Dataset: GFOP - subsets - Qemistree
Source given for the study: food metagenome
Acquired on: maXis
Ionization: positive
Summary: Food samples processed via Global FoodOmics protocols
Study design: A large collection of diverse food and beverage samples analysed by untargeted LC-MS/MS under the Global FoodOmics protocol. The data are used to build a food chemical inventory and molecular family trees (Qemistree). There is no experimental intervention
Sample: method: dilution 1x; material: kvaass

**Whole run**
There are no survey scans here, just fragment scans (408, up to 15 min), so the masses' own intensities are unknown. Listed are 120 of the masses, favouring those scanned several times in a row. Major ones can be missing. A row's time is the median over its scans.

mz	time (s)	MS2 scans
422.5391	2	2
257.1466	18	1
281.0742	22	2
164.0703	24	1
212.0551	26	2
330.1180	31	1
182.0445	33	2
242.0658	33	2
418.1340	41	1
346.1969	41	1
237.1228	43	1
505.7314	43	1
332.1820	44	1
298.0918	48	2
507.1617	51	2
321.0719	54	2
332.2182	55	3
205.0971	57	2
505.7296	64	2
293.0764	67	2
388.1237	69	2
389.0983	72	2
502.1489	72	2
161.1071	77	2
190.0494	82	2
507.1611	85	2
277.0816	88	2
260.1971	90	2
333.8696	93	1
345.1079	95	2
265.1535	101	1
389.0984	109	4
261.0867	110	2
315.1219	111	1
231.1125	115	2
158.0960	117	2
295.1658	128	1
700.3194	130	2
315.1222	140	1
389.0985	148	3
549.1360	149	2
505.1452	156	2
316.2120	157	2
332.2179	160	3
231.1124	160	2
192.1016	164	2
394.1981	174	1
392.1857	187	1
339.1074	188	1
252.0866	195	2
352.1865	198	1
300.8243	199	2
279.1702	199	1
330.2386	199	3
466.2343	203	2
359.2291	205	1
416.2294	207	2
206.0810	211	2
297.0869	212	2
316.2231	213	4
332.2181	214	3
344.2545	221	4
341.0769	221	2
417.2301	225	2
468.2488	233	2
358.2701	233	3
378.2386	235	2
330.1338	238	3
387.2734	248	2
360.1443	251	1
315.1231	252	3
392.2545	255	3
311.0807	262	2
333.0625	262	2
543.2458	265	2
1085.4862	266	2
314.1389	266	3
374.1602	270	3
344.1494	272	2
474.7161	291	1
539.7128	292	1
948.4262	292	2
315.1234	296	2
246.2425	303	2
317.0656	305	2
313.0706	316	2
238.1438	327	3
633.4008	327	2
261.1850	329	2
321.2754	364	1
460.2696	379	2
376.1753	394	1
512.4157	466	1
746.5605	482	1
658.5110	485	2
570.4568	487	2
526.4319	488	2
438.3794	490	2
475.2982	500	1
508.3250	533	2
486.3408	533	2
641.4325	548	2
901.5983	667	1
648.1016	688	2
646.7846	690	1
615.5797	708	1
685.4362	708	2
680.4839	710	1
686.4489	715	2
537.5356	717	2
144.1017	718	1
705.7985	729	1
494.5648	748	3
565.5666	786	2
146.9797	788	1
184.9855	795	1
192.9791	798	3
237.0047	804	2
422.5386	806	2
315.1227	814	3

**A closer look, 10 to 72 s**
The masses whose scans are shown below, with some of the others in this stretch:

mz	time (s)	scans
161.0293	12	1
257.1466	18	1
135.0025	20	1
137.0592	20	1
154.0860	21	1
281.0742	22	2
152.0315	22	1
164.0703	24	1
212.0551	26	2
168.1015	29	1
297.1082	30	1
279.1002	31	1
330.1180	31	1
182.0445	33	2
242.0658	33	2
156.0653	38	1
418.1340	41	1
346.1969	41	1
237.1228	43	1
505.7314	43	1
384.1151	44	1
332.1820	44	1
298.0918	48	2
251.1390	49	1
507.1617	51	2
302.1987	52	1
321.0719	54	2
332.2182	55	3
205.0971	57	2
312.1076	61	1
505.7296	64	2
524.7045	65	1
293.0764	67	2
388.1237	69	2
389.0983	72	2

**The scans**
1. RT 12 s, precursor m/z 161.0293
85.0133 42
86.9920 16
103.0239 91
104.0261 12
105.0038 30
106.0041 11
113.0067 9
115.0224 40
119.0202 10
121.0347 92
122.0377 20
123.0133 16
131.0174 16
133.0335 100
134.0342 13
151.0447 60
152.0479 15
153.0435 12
Probably not a sample metabolite as such: magnesium adduct ion, MgC4H9O5+.

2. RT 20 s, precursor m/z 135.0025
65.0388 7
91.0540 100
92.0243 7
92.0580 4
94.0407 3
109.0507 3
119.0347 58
Not annotated.

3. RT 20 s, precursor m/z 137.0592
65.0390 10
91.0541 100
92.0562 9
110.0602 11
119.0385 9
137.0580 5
Ion C8H9O2+, likely [M+H]+ of C8H8O2; structure open.
Ranked candidates for C8H8O2 [M+H]+: 3,4-Dihydroxystyrene, C=Cc1ccc(O)c(O)c1: 0.08; 2-hydroxy-3-methylcyclohepta-2,4,6-trien-1-one, Cc1ccccc(=O)c1O: 0.04; 2'-Hydroxyacetophenone, CC(=O)c1ccccc1O: 0.03; Phenylacetic acid, O=C(O)Cc1ccccc1: 0.03; something else: 0.82
Annotated peaks: 137.0580: C8H9O2+ (precursor); 91.0541: C7H7+ (CH2O2 lost); 65.0390: C5H5+ (C3H4O2 lost)

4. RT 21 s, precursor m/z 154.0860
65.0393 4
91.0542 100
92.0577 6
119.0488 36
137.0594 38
Neutral formula C8H11NO2 ([M+H]+); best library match Dopamine, SMILES c1(O)cc(CCN)ccc1O. Belongs to Phenols.
Annotated peaks: 137.0594: C8H9O2+ (NH3 lost); 119.0488: C8H7O+ (H2O + NH3 lost); 91.0542: C7H7+ benzyl/tropylium; 65.0393: C5H5+ (C3H7NO2 lost)

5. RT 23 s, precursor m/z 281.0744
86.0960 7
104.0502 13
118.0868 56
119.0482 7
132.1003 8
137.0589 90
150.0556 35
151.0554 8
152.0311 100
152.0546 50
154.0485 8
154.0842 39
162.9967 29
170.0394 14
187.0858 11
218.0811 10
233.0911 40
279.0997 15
Mass differences fit C5H7NO3 to 152.0311. Low-mass fragments fit 86.0960 C5H12N+.

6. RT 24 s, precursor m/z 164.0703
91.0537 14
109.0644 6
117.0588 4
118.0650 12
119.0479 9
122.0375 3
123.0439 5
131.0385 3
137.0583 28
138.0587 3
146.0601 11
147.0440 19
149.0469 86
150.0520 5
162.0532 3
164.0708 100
Ion C9H10NO2+, likely [M+H]+ of C9H9NO2; structure open.
Ranked candidates for C9H9NO2 [M+H]+: 3,4-dihydroisoquinoline-6,7-diol, Oc1cc2c(cc1O)CCN=C2: 0.28; 3,4-dihydroisoquinoline-7,8-diol, Oc1ccc2c(c1O)C=NCC2: 0.06; something else: 0.66
Annotated peaks: 164.0708: C9H10NO2+ (precursor); 149.0469: C8H7NO2+•; 147.0440: C9H7O2+ (NH3 lost); 146.0601: C9H8NO+ (H2O lost); 137.0583: C8H9O2+ (HCN lost); 123.0439: C7H7O2+ (C2H3N lost); 119.0479: C8H7O+ (CH3NO lost); 118.0650: C8H8N+ (CH2O2 lost); 109.0644: C7H9O+ (C2HNO lost); 91.0537: C7H7+ (C2H3NO2 lost)

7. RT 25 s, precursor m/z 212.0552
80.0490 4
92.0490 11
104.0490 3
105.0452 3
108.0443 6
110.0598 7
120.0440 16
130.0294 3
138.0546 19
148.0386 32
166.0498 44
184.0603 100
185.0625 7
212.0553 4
Ion C9H10NO5+, likely [M+H]+ of C9H9NO5; structure open.
Ranked candidates for C9H9NO5 [M+H]+: 4-(2-hydroxyethyl)pyridine-2,6-dicarboxylic acid, O=C(O)c1cc(CCO)cc(C(=O)O)n1: 0.23; O=C(O)c1ccc(CC(O)C(=O)O)cn1 (in silico): 0.08; O=C(O)C(=O)C=CC1=CNC(C(=O)O)C1: 0.03; something else: 0.66
Annotated peaks: 212.0553: C9H10NO5+ (precursor); 184.0603: C8H10NO4+ (CO lost); 166.0498: C8H8NO3+ (CH2O2 lost); 148.0386: C8H6NO2+ (CH2O2 + H2O lost); 138.0546: C7H8NO2+ (C2H2O3 lost); 120.0440: C7H6NO+ (C2H4O4 lost); 110.0598: C6H8NO+ (C3H2O4 lost); 108.0443: C6H6NO+ (C3H4O4 lost); 92.0490: C6H6N+ (C3H4O5 lost); 80.0490: C5H6N+ (C4H4O5 lost)

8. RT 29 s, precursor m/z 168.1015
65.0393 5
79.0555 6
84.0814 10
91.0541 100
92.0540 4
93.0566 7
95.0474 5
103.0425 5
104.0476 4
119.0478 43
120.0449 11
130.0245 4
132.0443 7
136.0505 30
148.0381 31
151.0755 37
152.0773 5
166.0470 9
Ion formula probably C9H14NO2+. Another ion of the same compound would help confirm this.
Annotated peaks: 151.0755: C9H11O2+ (NH3 lost); 136.0505: C8H8O2+•; 120.0449: C7H6NO+; 119.0478: C8H7O+; 91.0541: C7H7+ (C2H7NO2 lost); 84.0814: C5H10N+ (C4H4O2 lost); 65.0393: C5H5+ (C4H9NO2 lost)

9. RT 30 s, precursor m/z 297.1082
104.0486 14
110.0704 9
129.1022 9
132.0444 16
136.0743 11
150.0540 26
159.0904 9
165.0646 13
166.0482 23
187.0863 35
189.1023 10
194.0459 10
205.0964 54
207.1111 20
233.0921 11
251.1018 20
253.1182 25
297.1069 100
Ion C13H17N2O6+, likely [M+H]+ of C13H16N2O6; structure open. Class: Carboxylic acids and derivatives.
Ranked candidates for C13H16N2O6 [M+H]+: O=C(O)CCCN=CC=C1C=C(C(=O)O)NC(C(=O)O)C1: 0.45; O=C(O)CCC(N=CC=C1C=C(C(=O)O)NCC1)C(=O)O: 0.14; something else: 0.41
Annotated peaks: 297.1069: C13H17N2O6+ (precursor); 253.1182: C12H17N2O4+ (CO2 lost); 251.1018: C12H15N2O4+ (CH2O2 lost); 233.0921: C12H13N2O3+ (CH2O2 + H2O lost); 207.1111: C11H15N2O2+ (C2H2O4 lost); 205.0964: C11H13N2O2+ (C2H4O4 lost); 189.1023: C11H13N2O+ (C2H4O5 lost); 187.0863: C11H11N2O+ (C2H6O5 lost); 165.0646: C8H9N2O2+ (C5H8O4 lost); 159.0904: C10H11N2+ (C3H6O6 lost); 150.0540: C8H8NO2+ (C5H9NO4 lost); 136.0743: C8H10NO+ (C5H7NO5 lost); 132.0444: C8H6NO+ (C5H11NO5 lost); 129.1022: C6H13N2O+ (C7H4O5 lost); 104.0486: C7H6N+ (C6H11NO6 lost)

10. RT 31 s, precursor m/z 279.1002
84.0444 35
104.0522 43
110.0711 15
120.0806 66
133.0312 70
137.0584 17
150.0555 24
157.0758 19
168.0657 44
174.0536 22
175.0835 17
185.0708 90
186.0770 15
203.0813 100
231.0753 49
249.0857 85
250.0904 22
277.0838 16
Ion formula C10H19N2O5S+; adduct and structure open. A better scan would help confirm this.

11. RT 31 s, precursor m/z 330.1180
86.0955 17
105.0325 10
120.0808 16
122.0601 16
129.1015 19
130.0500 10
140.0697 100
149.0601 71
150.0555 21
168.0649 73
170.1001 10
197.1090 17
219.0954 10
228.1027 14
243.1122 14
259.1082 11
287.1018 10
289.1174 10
Ion formula probably C14H20NO8+.
Ranked candidates for C14H19NO8 [M+H]+: Lithospermoside, N#CC=C1C=CC(O)C(O)C1OC1OC(CO)C(O)C(O)C1O: 0.20; something else: 0.80
Annotated peaks: 168.0649: C8H10NO3+ (C6H10O5 lost); 149.0601: C9H9O2+ (C5H11NO6 lost); 140.0697: C7H10NO2+ (C7H10O6 lost); 130.0500: C5H8NO3+; 122.0601: C7H8NO+; 120.0808: C8H10N+; 105.0325: C7H5O+; 86.0955: C5H12N+

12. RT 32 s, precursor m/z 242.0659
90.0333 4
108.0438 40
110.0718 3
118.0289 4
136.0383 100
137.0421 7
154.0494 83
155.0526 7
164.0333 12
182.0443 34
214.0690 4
Ion C10H12NO6+, likely [M+H]+ of C10H11NO6; structure open.
Annotated peaks: 182.0443: C8H8NO4+ (C2H4O2 lost); 164.0333: C8H6NO3+ (C2H6O3 lost); 154.0494: C7H8NO3+ (C3H4O3 lost); 136.0383: C7H6NO2+ (C3H6O4 lost); 108.0438: C6H6NO+ (C4H6O5 lost)

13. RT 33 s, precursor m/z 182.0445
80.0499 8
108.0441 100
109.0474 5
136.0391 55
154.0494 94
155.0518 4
Ion formula C8H8NO4+; adduct and structure open.
Annotated peaks: 154.0494: C7H8NO3+ (CO lost); 136.0391: C7H6NO2+ (CH2O2 lost); 108.0441: C6H6NO+ (C2H2O3 lost); 80.0499: C5H6N+ (C3H2O4 lost)

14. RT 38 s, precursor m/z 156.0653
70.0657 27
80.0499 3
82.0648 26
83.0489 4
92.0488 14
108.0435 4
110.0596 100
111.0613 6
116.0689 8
Ion C7H10NO3+, likely [M+H]+ of C7H9NO3; structure open.
Annotated peaks: 110.0596: C6H8NO+ (CH2O2 lost); 108.0435: C6H6NO+ (CH4O2 lost); 92.0488: C6H6N+ (CH2O2 + H2O lost); 82.0648: C5H8N+ (C2H2O3 lost); 70.0657: C4H8N+ (C3H2O3 lost)

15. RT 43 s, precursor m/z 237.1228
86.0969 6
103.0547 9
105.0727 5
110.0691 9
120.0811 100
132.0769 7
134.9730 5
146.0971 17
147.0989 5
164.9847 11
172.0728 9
Ion formula probably C12H17N2O3+. Another ion of the same compound would help confirm this.
Annotated peaks: 120.0811: C8H10N+ (C4H7NO3 lost); 103.0547: C8H7+ (C4H10N2O3 lost); 86.0969: C5H12N+ (C7H5NO3 lost)

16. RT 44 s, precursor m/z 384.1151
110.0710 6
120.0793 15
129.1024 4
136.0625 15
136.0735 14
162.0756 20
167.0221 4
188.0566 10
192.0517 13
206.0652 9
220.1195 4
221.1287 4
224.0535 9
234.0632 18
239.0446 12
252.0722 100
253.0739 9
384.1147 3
Level 3: C14H17N5O8 | [M+H]+ | S-N6-succinyladenosine or isomer | O=C(O)CC(Nc1ncnc2c1ncn2C1OC(CO)C(O)C1O)C(=O)O. Belongs to Nucleosides, nucleotides, and analogues > Purine nucleosides.
Annotated peaks: 384.1147: C14H18N5O8+ (precursor); 252.0722: C9H10N5O4+ (C5H8O4 lost); 234.0632: C11H10N2O4+•; 206.0652: C7H12NO6+ (C7H6N4O2 lost); 192.0517: C7H6N5O2+ (C7H12O6 lost); 188.0566: C8H6N5O+ (C6H12O7 lost); 162.0756: C6H12NO4+; 136.0625: C7H8N2O+•

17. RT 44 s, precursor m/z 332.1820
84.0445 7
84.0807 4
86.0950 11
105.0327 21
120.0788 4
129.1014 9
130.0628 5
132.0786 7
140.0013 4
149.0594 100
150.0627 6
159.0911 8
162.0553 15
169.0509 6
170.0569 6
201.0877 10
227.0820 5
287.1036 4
Low-mass fragments fit 84.0445 C4H6NO+.

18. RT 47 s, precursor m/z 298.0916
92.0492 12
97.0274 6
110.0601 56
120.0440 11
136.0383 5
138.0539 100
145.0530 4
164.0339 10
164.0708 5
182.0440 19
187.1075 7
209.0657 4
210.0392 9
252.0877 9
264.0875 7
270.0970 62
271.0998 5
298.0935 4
Ion formula probably C13H16NO7+.
Annotated peaks: 298.0935: C13H16NO7+ (precursor); 270.0970: C12H16NO6+ (CO lost); 210.0392: C9H8NO5+ (C4H8O2 lost); 182.0440: C8H8NO4+ (C5H8O3 lost); 164.0708: C9H10NO2+ (C4H6O5 lost); 164.0339: C8H6NO3+ (C5H10O4 lost); 138.0539: C7H8NO2+ (C6H8O5 lost); 136.0383: C7H6NO2+ (C6H10O5 lost); 120.0440: C7H6NO+ (C6H10O6 lost); 110.0601: C6H8NO+ (C7H8O6 lost); 97.0274: C5H5O2+; 92.0492: C6H6N+

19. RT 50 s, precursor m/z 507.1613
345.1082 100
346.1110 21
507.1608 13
Ion C23H27N2O11+, likely [M+H]+ of C23H26N2O11; structure open.
Ranked candidates: 2-Decarboxybetanin, O=C(O)C1=CC(=CC=[N+]2CCc3cc(OC4OC(CO)C(O)C(O)C4O)c(O)cc32)CC(C(=O)O)N1 as [M]+: 0.09; O=C(O)C1CC(C=CN2c3cc(O)c(OC4OC(CO)C(O)C(O)C4O)cc3CC2C(=O)O)=CC=N1 as [M+H]+: 0.07; something else: 0.84
Annotated peaks: 507.1608: C23H27N2O11+ (precursor); 345.1082: C17H17N2O6+ (C6H10O5 lost)

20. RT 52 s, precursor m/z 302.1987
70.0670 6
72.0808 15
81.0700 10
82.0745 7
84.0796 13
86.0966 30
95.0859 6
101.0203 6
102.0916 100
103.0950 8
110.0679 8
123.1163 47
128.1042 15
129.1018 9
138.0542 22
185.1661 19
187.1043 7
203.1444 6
Ion formula probably C15H28NO5+.
Annotated peaks: 138.0542: C7H8NO2+; 123.1163: C9H15+ (C6H13NO5 lost); 102.0916: C5H12NO+; 95.0859: C7H11+; 86.0966: C5H12N+; 84.0796: C5H10N+; 81.0700: C6H9+; 72.0808: C4H10N+

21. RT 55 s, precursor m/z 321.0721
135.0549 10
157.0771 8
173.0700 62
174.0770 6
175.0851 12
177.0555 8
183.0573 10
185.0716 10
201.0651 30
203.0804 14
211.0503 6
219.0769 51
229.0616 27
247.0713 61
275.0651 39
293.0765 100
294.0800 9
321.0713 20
Ion C14H13N2O7+, likely [M+H]+ of C14H12N2O7; structure open.
Annotated peaks: 321.0713: C14H13N2O7+ (precursor); 293.0765: C13H13N2O6+ (CO lost); 275.0651: C13H11N2O5+ (CH2O2 lost); 247.0713: C12H11N2O4+ (C2H2O3 lost); 211.0503: C12H7N2O2+ (C2H6O5 lost); 203.0804: C11H11N2O2+ (C3H2O5 lost); 201.0651: C11H9N2O2+ (C3H4O5 lost); 175.0851: C10H11N2O+ (C4H2O6 lost); 173.0700: C10H9N2O+ (C4H4O6 lost); 135.0549: C7H7N2O+ (C7H6O6 lost)

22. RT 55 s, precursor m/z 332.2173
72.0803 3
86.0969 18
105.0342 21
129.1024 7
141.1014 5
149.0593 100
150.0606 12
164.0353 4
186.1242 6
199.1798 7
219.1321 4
Ion formula probably C15H30N3O5+. A better scan would help confirm this.
Annotated peaks: 199.1798: C11H23N2O+ (C4H7NO4 lost); 149.0593: C9H9O2+; 141.1014: C7H13N2O+ (C8H17NO4 lost); 129.1024: C6H13N2O+; 86.0969: C5H12N+

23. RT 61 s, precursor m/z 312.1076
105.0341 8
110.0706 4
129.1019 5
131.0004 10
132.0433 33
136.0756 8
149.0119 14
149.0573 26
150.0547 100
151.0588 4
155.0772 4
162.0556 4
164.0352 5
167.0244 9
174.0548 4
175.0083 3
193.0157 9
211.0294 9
Mass differences fit C6H10O5 to 150.0547, C6H12O6 to 132.0433. Low-mass fragments fit 136.0756 C8H10NO+.

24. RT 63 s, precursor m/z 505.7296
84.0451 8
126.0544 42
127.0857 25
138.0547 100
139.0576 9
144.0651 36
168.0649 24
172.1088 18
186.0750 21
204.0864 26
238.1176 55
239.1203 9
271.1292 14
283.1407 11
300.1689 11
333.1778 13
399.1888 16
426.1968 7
Low-mass fragments fit 168.0649 C8H10NO3+, 144.0651 C6H10NO3+, 138.0547 C7H8NO2+, 126.0544 C6H8NO2+.

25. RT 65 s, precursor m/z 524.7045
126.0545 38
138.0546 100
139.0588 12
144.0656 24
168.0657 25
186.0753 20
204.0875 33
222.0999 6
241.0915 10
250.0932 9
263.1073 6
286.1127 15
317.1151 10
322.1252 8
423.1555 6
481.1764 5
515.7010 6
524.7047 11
Low-mass fragments fit 168.0657 C8H10NO3+, 144.0656 C6H10NO3+, 138.0546 C7H8NO2+, 126.0545 C6H8NO2+.

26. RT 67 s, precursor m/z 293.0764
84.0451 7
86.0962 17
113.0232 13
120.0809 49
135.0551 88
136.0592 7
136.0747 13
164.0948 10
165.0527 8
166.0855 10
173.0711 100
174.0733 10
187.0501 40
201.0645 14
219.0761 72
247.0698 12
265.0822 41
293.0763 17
Ion formula C13H13N2O6+; adduct and structure open. Class: Carboxylic acids and derivatives.
Annotated peaks: 293.0763: C13H13N2O6+ (precursor); 247.0698: C12H11N2O4+ (CH2O2 lost); 219.0761: C11H11N2O3+ (C2H2O3 lost); 201.0645: C11H9N2O2+ (C2H4O4 lost); 187.0501: C10H7N2O2+ (C3H6O4 lost); 173.0711: C10H9N2O+ (C3H4O5 lost); 136.0747: C8H10NO+ (C5H3NO5 lost); 135.0551: C7H7N2O+ (C6H6O5 lost); 120.0809: C8H10N+ (C5H3NO6 lost); 113.0232: C5H5O3+ (C8H8N2O3 lost)

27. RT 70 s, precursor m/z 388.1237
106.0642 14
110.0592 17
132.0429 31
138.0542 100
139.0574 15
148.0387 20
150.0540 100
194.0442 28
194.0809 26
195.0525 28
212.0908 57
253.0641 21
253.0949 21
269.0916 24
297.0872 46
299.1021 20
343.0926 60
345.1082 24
Ion formula probably C16H22NO10+.
Annotated peaks: 212.0908: C10H14NO4+ (C6H8O6 lost); 195.0525: C9H9NO4+•; 194.0809: C10H12NO3+ (C6H10O7 lost); 194.0442: C9H8NO4+ (C7H14O6 lost); 150.0540: C8H8NO2+; 148.0387: C8H6NO2+; 138.0542: C7H8NO2+; 110.0592: C6H8NO+; 106.0642: C7H8N+

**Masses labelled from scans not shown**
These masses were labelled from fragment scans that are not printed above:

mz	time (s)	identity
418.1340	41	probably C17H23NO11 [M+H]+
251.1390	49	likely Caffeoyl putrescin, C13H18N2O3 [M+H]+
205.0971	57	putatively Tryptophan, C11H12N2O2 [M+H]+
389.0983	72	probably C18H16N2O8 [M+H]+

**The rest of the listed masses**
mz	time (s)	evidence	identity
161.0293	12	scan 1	probably a magnesium adduct ion
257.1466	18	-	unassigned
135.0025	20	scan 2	unassigned
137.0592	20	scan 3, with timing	probably [M+H-NH3]+ of the molecule that gives 154.0860 (putatively Dopamine)
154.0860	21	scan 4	putatively Dopamine, C8H11NO2 [M+H]+
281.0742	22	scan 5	unassigned
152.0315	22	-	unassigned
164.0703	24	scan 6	probably C9H9NO2 [M+H]+
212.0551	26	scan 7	probably C9H9NO5 [M+H]+
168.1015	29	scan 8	tentatively C9H14NO2+
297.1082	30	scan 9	probably C13H16N2O6 [M+H]+
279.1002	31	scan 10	probably C10H19N2O5S+
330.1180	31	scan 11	tentatively C14H20NO8+
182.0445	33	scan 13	C8H8NO4+
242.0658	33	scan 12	probably C10H11NO6 [M+H]+
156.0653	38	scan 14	probably C7H9NO3 [M+H]+
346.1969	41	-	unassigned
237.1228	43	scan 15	tentatively C12H17N2O3+
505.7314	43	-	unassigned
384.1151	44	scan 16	tentatively S-N6-succinyladenosine or an isomer, C14H17N5O8 [M+H]+
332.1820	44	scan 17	unassigned
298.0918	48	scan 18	tentatively C13H16NO7+
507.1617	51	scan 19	probably C23H26N2O11 [M+H]+
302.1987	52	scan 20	tentatively C15H28NO5+
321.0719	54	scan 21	probably C14H12N2O7 [M+H]+
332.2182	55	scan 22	tentatively C15H30N3O5+
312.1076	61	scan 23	unassigned
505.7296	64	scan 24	unassigned
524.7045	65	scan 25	unassigned
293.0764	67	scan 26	C13H13N2O6+
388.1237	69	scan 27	tentatively C16H22NO10+

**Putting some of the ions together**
- At 21 s, 2 masses probably come from one molecule, putatively Dopamine (C8H11NO2): 154.0860 [M+H]+ and 137.0592 [M+H-NH3]+.